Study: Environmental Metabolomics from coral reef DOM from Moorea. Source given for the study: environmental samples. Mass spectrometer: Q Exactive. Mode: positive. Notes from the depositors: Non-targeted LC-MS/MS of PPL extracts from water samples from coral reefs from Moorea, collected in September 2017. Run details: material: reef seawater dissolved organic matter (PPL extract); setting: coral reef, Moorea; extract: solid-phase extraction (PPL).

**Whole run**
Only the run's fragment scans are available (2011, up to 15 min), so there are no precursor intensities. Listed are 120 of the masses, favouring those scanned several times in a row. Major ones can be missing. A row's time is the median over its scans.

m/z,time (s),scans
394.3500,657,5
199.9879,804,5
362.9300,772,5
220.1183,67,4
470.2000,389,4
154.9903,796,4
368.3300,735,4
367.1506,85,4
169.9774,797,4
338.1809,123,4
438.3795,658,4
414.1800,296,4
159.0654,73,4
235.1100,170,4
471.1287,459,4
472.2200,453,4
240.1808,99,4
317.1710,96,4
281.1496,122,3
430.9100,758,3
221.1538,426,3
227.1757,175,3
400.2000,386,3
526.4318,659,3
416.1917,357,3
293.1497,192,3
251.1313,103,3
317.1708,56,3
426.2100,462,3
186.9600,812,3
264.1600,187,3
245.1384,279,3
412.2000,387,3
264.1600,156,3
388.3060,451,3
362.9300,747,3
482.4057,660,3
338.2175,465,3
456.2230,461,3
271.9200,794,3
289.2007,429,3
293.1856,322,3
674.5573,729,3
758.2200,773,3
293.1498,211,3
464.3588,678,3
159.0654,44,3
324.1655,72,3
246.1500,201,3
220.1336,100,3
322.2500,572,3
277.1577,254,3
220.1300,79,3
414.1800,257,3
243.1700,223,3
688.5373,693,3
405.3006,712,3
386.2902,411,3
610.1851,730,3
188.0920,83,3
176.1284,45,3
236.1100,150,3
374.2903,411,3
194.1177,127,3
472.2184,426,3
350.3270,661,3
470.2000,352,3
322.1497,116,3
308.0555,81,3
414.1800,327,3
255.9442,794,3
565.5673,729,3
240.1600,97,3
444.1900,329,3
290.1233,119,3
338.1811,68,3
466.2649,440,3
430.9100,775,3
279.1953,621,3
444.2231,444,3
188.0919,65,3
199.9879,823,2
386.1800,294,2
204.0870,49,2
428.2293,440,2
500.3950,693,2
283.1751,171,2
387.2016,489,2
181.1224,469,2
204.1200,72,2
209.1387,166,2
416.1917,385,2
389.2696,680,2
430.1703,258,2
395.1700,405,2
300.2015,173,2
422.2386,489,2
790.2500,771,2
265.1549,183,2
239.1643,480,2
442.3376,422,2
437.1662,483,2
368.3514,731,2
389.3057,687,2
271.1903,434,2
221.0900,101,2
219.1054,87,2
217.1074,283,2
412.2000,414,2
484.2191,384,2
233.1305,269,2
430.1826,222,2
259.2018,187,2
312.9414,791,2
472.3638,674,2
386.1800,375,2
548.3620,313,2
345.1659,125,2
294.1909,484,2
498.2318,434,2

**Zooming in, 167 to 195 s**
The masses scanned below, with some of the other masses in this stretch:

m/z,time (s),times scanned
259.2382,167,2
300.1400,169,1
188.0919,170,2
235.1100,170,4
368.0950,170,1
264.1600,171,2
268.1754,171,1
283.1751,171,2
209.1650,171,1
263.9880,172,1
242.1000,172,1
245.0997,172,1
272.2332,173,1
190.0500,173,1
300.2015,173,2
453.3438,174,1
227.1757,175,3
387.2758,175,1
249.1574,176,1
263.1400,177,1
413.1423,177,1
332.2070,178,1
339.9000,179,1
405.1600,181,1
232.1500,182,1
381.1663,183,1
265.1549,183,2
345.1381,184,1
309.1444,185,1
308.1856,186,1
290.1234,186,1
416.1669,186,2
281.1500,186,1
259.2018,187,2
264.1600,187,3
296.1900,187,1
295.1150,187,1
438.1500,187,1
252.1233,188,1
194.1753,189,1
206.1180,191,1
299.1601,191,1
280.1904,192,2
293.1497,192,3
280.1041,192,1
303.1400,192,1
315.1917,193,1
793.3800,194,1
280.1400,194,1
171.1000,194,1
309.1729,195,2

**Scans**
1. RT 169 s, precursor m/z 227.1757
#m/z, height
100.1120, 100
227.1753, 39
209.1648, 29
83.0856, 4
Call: Composition C12H23N2O2+; not identified further.
Peak formulas, by exact mass:
  m/z 227.1753 C12H23N2O2+ precursor
  m/z 209.1648 C12H21N2O+ (loss of H2O)
  m/z 100.1120 C6H14N+ (loss of C6H9NO2)
  m/z 83.0856 C6H11+ (loss of C6H12N2O2)

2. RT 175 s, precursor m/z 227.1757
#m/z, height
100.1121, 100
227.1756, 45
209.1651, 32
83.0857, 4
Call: Composition C12H23N2O2+; not identified further.
Peak formulas, by exact mass:
  m/z 227.1756 C12H23N2O2+ precursor
  m/z 209.1651 C12H21N2O+ (loss of H2O)
  m/z 100.1121 C6H14N+ (loss of C6H9NO2)
  m/z 83.0857 C6H11+ (loss of C6H12N2O2)

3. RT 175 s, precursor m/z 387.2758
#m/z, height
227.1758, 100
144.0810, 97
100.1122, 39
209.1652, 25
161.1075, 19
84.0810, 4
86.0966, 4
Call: C22H35N4O2+; most likely C22H34N4O2 as [M+H]+. No structure assigned. Likely class: Indoles and derivatives.
Peak formulas, by exact mass:
  m/z 227.1758 C12H23N2O2+ (loss of C10H12N2)
  m/z 209.1652 C12H21N2O+ (loss of C10H14N2O)
  m/z 161.1075 C10H13N2+
  m/z 144.0810 C10H10N+
  m/z 100.1122 C6H14N+

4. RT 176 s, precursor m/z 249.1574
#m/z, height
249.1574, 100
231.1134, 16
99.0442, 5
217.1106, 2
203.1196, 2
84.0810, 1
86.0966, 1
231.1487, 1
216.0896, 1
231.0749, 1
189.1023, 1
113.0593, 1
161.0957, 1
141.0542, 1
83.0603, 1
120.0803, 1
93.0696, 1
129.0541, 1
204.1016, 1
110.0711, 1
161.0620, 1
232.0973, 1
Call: Ion formula probably C12H22N2NaO2+. Another ion of the same compound would help confirm this.

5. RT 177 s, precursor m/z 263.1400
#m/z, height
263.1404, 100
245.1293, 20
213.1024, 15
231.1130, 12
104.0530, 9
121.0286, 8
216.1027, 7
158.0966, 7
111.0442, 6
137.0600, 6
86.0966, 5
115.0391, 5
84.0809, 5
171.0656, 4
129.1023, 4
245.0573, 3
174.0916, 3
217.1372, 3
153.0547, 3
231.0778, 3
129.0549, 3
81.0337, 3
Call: Ion formula probably C14H19N2O3+. A better scan would help confirm this.
Peak formulas, by exact mass:
  m/z 263.1404 C14H19N2O3+ precursor
  m/z 245.1293 C14H17N2O2+ (loss of H2O)
  m/z 231.1130 C13H15N2O2+ (loss of CH4O)
  m/z 216.1027 C13H14NO2+ (loss of CH5NO)
  m/z 213.1024 C13H13N2O+
  m/z 174.0916 C11H12NO+ (loss of C3H7NO2)
  m/z 158.0966 C11H12N+ (loss of C3H7NO3)
  m/z 153.0547 C8H9O3+ (loss of C6H10N2)
  m/z 137.0600 C8H9O2+ (loss of C6H10N2O)
  m/z 129.1023 C6H13N2O+ (loss of C8H6O2)
  m/z 129.0549 C6H9O3+ (loss of C8H10N2)
  m/z 121.0286 C7H5O2+ (loss of C7H14N2O)
  m/z 115.0391 C5H7O3+ (loss of C9H12N2)
  m/z 111.0442 C6H7O2+ (loss of C8H12N2O)
  m/z 86.0966 C5H12N+ (loss of C9H7NO3)
  m/z 84.0809 C5H10N+ (loss of C9H9NO3)
  m/z 81.0337 C5H5O+ (loss of C9H14N2O2)

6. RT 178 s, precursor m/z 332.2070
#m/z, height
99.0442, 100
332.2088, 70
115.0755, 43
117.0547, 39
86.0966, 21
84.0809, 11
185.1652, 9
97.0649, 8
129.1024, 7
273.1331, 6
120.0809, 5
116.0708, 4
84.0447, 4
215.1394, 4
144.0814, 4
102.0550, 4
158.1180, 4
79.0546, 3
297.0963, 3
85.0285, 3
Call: Composition C16H30NO6+; not identified further.
Peak formulas, by exact mass:
  m/z 332.2088 C16H30NO6+ precursor
  m/z 273.1331 C13H21O6+ (loss of C3H9N)
  m/z 120.0809 C8H10N+
  m/z 117.0547 C5H9O3+
  m/z 116.0708 C5H10NO2+
  m/z 115.0755 C6H11O2+
  m/z 99.0442 C5H7O2+
  m/z 97.0649 C6H9O+
  m/z 86.0966 C5H12N+
  m/z 84.0809 C5H10N+
  m/z 84.0447 C4H6NO+

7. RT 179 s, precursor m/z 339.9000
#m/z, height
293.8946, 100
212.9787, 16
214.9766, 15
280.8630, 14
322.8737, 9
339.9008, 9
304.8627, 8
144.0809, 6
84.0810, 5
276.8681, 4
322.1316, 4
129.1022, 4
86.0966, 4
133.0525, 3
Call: Reads as inorganic or metal-containing ion.

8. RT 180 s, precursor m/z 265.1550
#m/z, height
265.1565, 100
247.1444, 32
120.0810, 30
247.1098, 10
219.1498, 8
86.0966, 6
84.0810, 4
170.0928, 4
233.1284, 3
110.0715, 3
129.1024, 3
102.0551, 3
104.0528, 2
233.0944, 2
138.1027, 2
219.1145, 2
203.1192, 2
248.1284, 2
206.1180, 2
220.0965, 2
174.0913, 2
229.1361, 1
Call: C14H21N2O3+; most likely C14H20N2O3 as [M+H]+. No structure assigned. Likely class: Carboxylic acids and derivatives.
Peak formulas, by exact mass:
  m/z 265.1565 C14H21N2O3+ precursor
  m/z 248.1284 C14H18NO3+ (loss of NH3)
  m/z 247.1444 C14H19N2O2+ (loss of H2O)
  m/z 233.1284 C13H17N2O2+ (loss of CH4O)
  m/z 220.0965 C12H14NO3+ (loss of C2H7N)
  m/z 219.1498 C13H19N2O+ (loss of CH2O2)
  m/z 206.1180 C12H16NO2+ (loss of C2H5NO)
  m/z 174.0913 C11H12NO+ (loss of C3H9NO2)
  m/z 129.1024 C6H13N2O+ (loss of C8H8O2)
  m/z 120.0810 C8H10N+ (loss of C6H11NO3)
  m/z 102.0551 C4H8NO2+ (loss of C10H13NO)
  m/z 86.0966 C5H12N+ (loss of C9H9NO3)
  m/z 84.0810 C5H10N+ (loss of C9H11NO3)

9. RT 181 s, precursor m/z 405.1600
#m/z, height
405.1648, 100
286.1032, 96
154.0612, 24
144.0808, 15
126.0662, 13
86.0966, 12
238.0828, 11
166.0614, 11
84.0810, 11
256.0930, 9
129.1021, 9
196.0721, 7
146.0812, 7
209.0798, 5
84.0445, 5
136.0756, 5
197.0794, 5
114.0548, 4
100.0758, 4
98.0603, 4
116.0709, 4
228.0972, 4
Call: Small ions: 154.0612 C6H8N3O2+, 146.0812 C6H12NO3+, 144.0808 C10H10N+, 129.1021 C6H13N2O+, 126.0662 C5H8N3O+, 86.0966 C5H12N+, 84.0810 C5H10N+, 84.0445 C4H6NO+. Formula: undetermined. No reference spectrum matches.

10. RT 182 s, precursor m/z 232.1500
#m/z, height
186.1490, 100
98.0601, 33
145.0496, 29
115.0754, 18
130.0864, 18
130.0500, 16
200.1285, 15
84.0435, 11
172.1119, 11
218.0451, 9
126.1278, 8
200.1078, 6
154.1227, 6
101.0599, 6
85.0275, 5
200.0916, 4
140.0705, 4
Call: Formula: undetermined. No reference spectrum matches.

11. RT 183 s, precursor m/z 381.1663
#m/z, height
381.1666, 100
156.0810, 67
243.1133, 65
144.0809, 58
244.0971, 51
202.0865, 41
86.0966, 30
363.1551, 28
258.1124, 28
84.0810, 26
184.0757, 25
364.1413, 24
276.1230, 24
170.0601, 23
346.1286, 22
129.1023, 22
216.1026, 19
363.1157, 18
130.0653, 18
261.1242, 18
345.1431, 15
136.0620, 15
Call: Neutral losses: H2O to 363.1551, H2O + NH3 to 346.1286. Candidate ion formulas, none certain: C18H25N2O7+ 0.80. If right, neutral C18H24N2O7, [M+H]+. If C18H25N2O7+: assigned ions: 363.1551 C18H23N2O6+, 346.1286 C18H20NO6+, 276.1230 C15H18NO4+, 261.1242 C14H17N2O3+, 258.1124 C15H16NO3+, 244.0971 C14H14NO3+, 243.1133 C14H15N2O2+, 216.1026 C13H14NO2+, 202.0865 C12H12NO2+, 184.0757 C12H10NO+, 170.0601 C11H8NO+, 156.0810 C11H10N+, 144.0809 C10H10N+, 130.0653 C9H8N+, 129.1023 C6H13N2O+, 86.0966 C5H12N+, 84.0810 C5H10N+. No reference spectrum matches. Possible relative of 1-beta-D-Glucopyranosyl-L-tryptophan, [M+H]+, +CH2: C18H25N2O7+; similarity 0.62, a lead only.

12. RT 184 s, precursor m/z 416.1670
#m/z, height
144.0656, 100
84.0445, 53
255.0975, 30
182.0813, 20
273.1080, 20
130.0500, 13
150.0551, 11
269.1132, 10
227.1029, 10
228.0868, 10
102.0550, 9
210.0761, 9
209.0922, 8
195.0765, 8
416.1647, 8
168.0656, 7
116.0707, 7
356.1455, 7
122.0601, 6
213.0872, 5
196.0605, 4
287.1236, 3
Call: Ion C17H26N3O9+; neutral C17H25N3O9, RDBE 7; structure open.
Peak formulas, by exact mass:
  m/z 416.1647 C17H26N3O9+ precursor
  m/z 356.1455 C15H22N3O7+ (loss of C2H4O2)
  m/z 273.1080 C11H17N2O6+ (loss of C6H9NO3)
  m/z 269.1132 C12H17N2O5+ (loss of C5H9NO4)
  m/z 255.0975 C11H15N2O5+ (loss of C6H11NO4)
  m/z 228.0868 C10H14NO5+ (loss of C7H12N2O4)
  m/z 227.1029 C10H15N2O4+ (loss of C7H11NO5)
  m/z 213.0872 C9H13N2O4+
  m/z 210.0761 C10H12NO4+
  m/z 209.0922 C10H13N2O3+
  m/z 195.0765 C9H11N2O3+
  m/z 182.0813 C9H12NO3+
  m/z 168.0656 C8H10NO3+
  m/z 150.0551 C8H8NO2+
  m/z 144.0656 C6H10NO3+
  m/z 130.0500 C5H8NO3+
  m/z 122.0601 C7H8NO+
  m/z 116.0707 C5H10NO2+
  m/z 102.0550 C4H8NO2+
  m/z 84.0445 C4H6NO+

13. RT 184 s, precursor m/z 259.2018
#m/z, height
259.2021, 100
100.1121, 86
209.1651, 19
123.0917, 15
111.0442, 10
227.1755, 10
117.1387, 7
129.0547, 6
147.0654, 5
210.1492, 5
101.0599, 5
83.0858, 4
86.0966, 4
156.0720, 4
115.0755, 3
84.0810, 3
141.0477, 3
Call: [M+H]+ of C13H26N2O3; best candidate, uncertain: 7-(6-aminohexylamino)-7-oxoheptanoic acid, NCCCCCCNC(=O)CCCCCC(=O)O. Likely class: Fatty Acyls.
Peak formulas, by exact mass:
  m/z 259.2021 C13H27N2O3+ precursor
  m/z 227.1755 C12H23N2O2+ (loss of CH4O)
  m/z 210.1492 C12H20NO2+
  m/z 209.1651 C12H21N2O+
  m/z 129.0547 C6H9O3+ (loss of C7H18N2)
  m/z 123.0917 C7H11N2+
  m/z 117.1387 C6H17N2+ (loss of C7H10O3)
  m/z 111.0442 C6H7O2+
  m/z 101.0599 C5H9O2+ (loss of C8H18N2O)
  m/z 100.1121 C6H14N+ (loss of C7H13NO3)
  m/z 86.0966 C5H12N+ (loss of C8H15NO3)
  m/z 83.0858 C6H11+ (loss of C7H16N2O3)
Ranked candidates for C13H26N2O3 [M+H]+:
  7-(6-aminohexylamino)-7-oxoheptanoic acid, NCCCCCCNC(=O)CCCCCC(=O)O 53%
  methyl 6-(6-aminohexylamino)-6-oxohexanoate, COC(=O)CCCCC(=O)NCCCCCCN 7%
  not listed 40%

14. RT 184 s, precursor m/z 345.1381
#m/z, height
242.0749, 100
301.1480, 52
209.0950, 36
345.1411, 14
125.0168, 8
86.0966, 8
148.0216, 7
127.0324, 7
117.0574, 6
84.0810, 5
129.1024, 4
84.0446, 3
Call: Ion formula probably C17H21N4O2S+.
Peak formulas, by exact mass:
  m/z 345.1411 C17H21N4O2S+ precursor
  m/z 301.1480 C16H21N4S+ (loss of CO2)
  m/z 242.0749 C13H12N3S+ (loss of C4H9NO2)
  m/z 209.0950 C13H11N3+•
  m/z 148.0216 C8H6NS+ (loss of C9H15N3O2)
  m/z 127.0324 C5H7N2S+
  m/z 125.0168 C5H5N2S+
  m/z 86.0966 C5H12N+
  m/z 84.0810 C5H10N+
Ranked candidates for C17H21N4O2S [M]+:
  C[N+](C)(C)C(Cc1cnc(Sc2c[nH]c3ccccc23)[nH]1)C(=O)O (in silico) 15%
  not listed 85%

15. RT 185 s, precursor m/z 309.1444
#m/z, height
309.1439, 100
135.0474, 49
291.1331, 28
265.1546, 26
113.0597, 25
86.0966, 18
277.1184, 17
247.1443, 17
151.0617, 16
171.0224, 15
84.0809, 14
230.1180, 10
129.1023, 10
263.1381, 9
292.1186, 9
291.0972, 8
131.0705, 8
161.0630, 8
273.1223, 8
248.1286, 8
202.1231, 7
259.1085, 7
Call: C15H21N2O5+; most likely C15H20N2O5 as [M+H]+. No structure assigned. A better scan would help confirm this.
Peak formulas, by exact mass:
  m/z 309.1439 C15H21N2O5+ precursor
  m/z 292.1186 C15H18NO5+ (loss of NH3)
  m/z 277.1184 C14H17N2O4+ (loss of CH4O)
  m/z 265.1546 C14H21N2O3+ (loss of CO2)
  m/z 259.1085 C14H15N2O3+
  m/z 248.1286 C14H18NO3+ (loss of CH3NO2)
  m/z 247.1443 C14H19N2O2+ (loss of CH2O3)
  m/z 230.1180 C14H16NO2+ (loss of CH5NO3)
  m/z 202.1231 C13H16NO+ (loss of C2H5NO4)
  m/z 131.0705 C6H11O3+ (loss of C9H10N2O2)
  m/z 129.1023 C6H13N2O+ (loss of C9H8O4)
  m/z 113.0597 C6H9O2+ (loss of C9H12N2O3)
  m/z 86.0966 C5H12N+
  m/z 84.0809 C5H10N+

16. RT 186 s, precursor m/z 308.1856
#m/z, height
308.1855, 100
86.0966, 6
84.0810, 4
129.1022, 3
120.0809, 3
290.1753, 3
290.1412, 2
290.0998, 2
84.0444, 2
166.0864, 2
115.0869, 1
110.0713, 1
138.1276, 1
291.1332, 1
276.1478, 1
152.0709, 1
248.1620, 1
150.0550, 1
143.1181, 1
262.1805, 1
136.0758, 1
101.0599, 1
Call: Ion formula probably C17H26NO4+.
Peak formulas, by exact mass:
  m/z 308.1855 C17H26NO4+ precursor
  m/z 290.1753 C17H24NO3+ (loss of H2O)
  m/z 262.1805 C16H24NO2+ (loss of CH2O2)
  m/z 166.0864 C9H12NO2+ (loss of C8H14O2)
  m/z 152.0709 C8H10NO2+ (loss of C9H16O2)
  m/z 150.0550 C8H8NO2+ (loss of C9H18O2)
  m/z 138.1276 C9H16N+ (loss of C8H10O4)
  m/z 136.0758 C8H10NO+ (loss of C9H16O3)
  m/z 120.0809 C8H10N+ (loss of C9H16O4)
  m/z 101.0599 C5H9O2+
  m/z 86.0966 C5H12N+
  m/z 84.0810 C5H10N+
  m/z 84.0444 C4H6NO+

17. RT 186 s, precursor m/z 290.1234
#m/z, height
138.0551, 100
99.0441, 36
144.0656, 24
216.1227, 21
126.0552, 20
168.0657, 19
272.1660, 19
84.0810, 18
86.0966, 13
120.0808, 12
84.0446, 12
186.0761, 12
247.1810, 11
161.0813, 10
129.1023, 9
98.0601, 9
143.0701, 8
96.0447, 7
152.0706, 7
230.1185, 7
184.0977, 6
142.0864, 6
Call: Ion formula probably C12H20NO7+.
Peak formulas, by exact mass:
  m/z 216.1227 C10H18NO4+ (loss of C2H2O3)
  m/z 186.0761 C8H12NO4+ (loss of C4H8O3)
  m/z 184.0977 C9H14NO3+ (loss of C3H6O4)
  m/z 168.0657 C8H10NO3+ (loss of C4H10O4)
  m/z 161.0813 C7H13O4+ (loss of C5H7NO3)
  m/z 152.0706 C8H10NO2+ (loss of C4H10O5)
  m/z 144.0656 C6H10NO3+ (loss of C6H10O4)
  m/z 143.0701 C7H11O3+ (loss of C5H9NO4)
  m/z 142.0864 C7H12NO2+ (loss of C5H8O5)
  m/z 138.0551 C7H8NO2+ (loss of C5H12O5)
  m/z 126.0552 C6H8NO2+ (loss of C6H12O5)
  m/z 120.0808 C8H10N+ (loss of C4H10O7)
  m/z 99.0441 C5H7O2+ (loss of C7H13NO5)
  m/z 98.0601 C5H8NO+ (loss of C7H12O6)
  m/z 96.0447 C5H6NO+ (loss of C7H14O6)
  m/z 86.0966 C5H12N+
  m/z 84.0810 C5H10N+
  m/z 84.0446 C4H6NO+

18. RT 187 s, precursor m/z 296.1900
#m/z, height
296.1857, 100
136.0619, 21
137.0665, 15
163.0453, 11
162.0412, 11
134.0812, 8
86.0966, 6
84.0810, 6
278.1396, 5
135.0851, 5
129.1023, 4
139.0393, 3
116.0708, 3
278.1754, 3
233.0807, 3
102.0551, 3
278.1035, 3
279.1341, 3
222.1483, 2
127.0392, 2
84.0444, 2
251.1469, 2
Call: Small ions: 136.0619 C5H6N5+, 134.0812 C5H12NO3+, 86.0966 C5H12N+, 84.0810 C5H10N+, 84.0444 C4H6NO+. Possible markers: 136.0619 (protonated adenine), 86.0966 (leucine or isoleucine immonium), 84.0810 (lysine or pipecolate immonium). Formula: undetermined. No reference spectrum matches.

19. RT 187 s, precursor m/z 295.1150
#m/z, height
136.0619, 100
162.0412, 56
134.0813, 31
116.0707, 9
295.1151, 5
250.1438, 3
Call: C11H15N6O4+; most likely C11H14N6O4 as [M+H]+. No structure assigned.
Peak formulas, by exact mass:
  m/z 295.1151 C11H15N6O4+ precursor
  m/z 162.0412 C6H4N5O+ (loss of C5H11NO3)
  m/z 136.0619 C5H6N5+ (loss of C6H9NO4)
  m/z 134.0813 C5H12NO3+ (loss of C6H3N5O)
  m/z 116.0707 C5H10NO2+ (loss of C6H5N5O2)
Ranked candidates for C11H14N6O4 [M+H]+:
  COC(=O)C(NC(=O)Nc1ncnc2nc[nH]c12)C(C)O (in silico) 21%
  not listed 79%

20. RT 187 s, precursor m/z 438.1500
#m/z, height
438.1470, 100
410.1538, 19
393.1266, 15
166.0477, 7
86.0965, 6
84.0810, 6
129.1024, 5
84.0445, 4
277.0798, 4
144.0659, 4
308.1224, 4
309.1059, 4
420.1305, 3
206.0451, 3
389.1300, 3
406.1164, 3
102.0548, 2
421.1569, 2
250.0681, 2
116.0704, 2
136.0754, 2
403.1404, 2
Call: Small ions: 144.0659 C6H10NO3+, 136.0754 C8H10NO+, 129.1024 C6H13N2O+, 116.0704 C5H10NO2+, 102.0548 C4H8NO2+, 86.0965 C5H12N+, 84.0810 C5H10N+, 84.0445 C4H6NO+. Possible markers: 86.0965 (leucine or isoleucine immonium), 84.0810 (lysine or pipecolate immonium), 84.0445 (glutamate or glutamine fragment). Formula: undetermined. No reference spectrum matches.

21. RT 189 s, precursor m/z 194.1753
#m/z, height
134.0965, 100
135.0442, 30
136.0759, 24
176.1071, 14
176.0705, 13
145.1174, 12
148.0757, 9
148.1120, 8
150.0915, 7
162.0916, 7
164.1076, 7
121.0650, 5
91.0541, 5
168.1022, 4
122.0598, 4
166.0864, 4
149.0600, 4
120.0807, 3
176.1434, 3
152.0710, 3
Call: Formula: undetermined. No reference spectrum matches.

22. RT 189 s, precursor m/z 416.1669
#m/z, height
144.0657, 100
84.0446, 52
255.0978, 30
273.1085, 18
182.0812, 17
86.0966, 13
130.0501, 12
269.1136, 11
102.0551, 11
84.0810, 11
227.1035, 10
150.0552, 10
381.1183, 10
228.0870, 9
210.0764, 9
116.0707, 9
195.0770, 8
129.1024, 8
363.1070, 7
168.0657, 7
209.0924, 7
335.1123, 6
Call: Candidate ion formulas, none certain: C17H26N3O9+ 0.89. If right, neutral C17H25N3O9, [M+H]+. If C17H26N3O9+: assigned ions: 273.1085 C11H17N2O6+, 269.1136 C12H17N2O5+, 255.0978 C11H15N2O5+, 228.0870 C10H14NO5+, 227.1035 C10H15N2O4+, 210.0764 C10H12NO4+, 209.0924 C10H13N2O3+, 195.0770 C9H11N2O3+, 182.0812 C9H12NO3+, 168.0657 C8H10NO3+, 150.0552 C8H8NO2+, 144.0657 C6H10NO3+, 130.0501 C5H8NO3+, 129.1024 C6H13N2O+, 116.0707 C5H10NO2+, 102.0551 C4H8NO2+, 86.0966 C5H12N+, 84.0810 C5H10N+, 84.0446 C4H6NO+. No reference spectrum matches.

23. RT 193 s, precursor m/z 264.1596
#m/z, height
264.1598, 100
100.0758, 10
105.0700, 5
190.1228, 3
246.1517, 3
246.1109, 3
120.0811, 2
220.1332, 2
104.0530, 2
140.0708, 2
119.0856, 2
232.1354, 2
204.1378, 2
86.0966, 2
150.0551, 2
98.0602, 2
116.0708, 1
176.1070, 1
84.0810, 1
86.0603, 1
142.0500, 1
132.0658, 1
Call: Composition C15H22NO3+; not identified further.
Peak formulas, by exact mass:
  m/z 264.1598 C15H22NO3+ precursor
  m/z 220.1332 C13H18NO2+ (loss of C2H4O)
  m/z 204.1378 C13H18NO+ (loss of C2H4O2)
  m/z 190.1228 C12H16NO+ (loss of C3H6O2)
  m/z 176.1070 C11H14NO+ (loss of C4H8O2)
  m/z 150.0551 C8H8NO2+ (loss of C7H14O)
  m/z 142.0500 C6H8NO3+ (loss of C9H14)
  m/z 140.0708 C7H10NO2+ (loss of C8H12O)
  m/z 132.0658 C5H10NO3+ (loss of C10H12)
  m/z 120.0811 C8H10N+ (loss of C7H12O3)
  m/z 119.0856 C9H11+ (loss of C6H11NO3)
  m/z 116.0708 C5H10NO2+ (loss of C10H12O)
  m/z 105.0700 C8H9+ (loss of C7H13NO3)
  m/z 100.0758 C5H10NO+ (loss of C10H12O2)
  m/z 98.0602 C5H8NO+ (loss of C10H14O2)
  m/z 86.0966 C5H12N+ (loss of C10H10O3)
  m/z 86.0603 C4H8NO+ (loss of C11H14O2)
  m/z 84.0810 C5H10N+ (loss of C10H12O3)

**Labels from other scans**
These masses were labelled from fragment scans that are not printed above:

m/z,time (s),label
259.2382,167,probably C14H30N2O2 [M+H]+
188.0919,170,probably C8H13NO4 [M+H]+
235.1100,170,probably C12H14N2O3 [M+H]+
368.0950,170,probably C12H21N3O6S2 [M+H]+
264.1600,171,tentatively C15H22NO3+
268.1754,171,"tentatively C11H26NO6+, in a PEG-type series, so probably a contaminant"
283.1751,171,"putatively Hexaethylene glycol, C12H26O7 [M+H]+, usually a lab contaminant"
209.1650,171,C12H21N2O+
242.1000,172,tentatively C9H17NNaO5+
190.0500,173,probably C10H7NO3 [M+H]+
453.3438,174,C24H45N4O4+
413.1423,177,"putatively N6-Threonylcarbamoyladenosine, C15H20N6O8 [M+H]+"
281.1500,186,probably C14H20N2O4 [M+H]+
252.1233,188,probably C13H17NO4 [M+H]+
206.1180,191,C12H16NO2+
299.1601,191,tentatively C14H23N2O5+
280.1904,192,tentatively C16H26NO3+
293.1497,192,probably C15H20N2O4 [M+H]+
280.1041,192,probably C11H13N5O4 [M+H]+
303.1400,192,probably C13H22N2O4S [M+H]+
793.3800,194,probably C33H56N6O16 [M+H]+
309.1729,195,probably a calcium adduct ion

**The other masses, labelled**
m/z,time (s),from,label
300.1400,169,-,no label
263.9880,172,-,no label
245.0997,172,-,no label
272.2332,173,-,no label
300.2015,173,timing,"probably [M+NH4]+ of the molecule that gives 283.1751 (putatively Hexaethylene glycol), usually a lab contaminant"
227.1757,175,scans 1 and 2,C12H23N2O2+
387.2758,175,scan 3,probably C22H34N4O2 [M+H]+
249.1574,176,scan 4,tentatively C12H22N2NaO2+
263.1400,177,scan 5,tentatively C14H19N2O3+
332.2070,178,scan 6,C16H30NO6+
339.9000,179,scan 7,probably an inorganic or metal-containing ion
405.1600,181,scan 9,no label
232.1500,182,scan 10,no label
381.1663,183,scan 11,no label
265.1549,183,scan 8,probably C14H20N2O3 [M+H]+
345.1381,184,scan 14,tentatively C17H21N4O2S+
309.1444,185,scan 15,probably C15H20N2O5 [M+H]+
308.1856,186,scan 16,tentatively C17H26NO4+
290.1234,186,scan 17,tentatively C12H20NO7+
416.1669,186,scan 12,C17H26N3O9+
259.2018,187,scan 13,"tentatively 7-(6-aminohexylamino)-7-oxoheptanoic acid, C13H26N2O3 [M+H]+, usually a lab contaminant"
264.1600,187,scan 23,C15H22NO3+
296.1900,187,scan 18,no label
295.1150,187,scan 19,probably C11H14N6O4 [M+H]+
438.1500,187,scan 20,no label
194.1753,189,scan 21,no label
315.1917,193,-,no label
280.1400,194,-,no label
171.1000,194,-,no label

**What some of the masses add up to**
- At 171 s, 2 masses probably come from one molecule, putatively Hexaethylene glycol (C12H26O7), usually a lab contaminant: 283.1751 [M+H]+ and 300.2015 [M+NH4]+.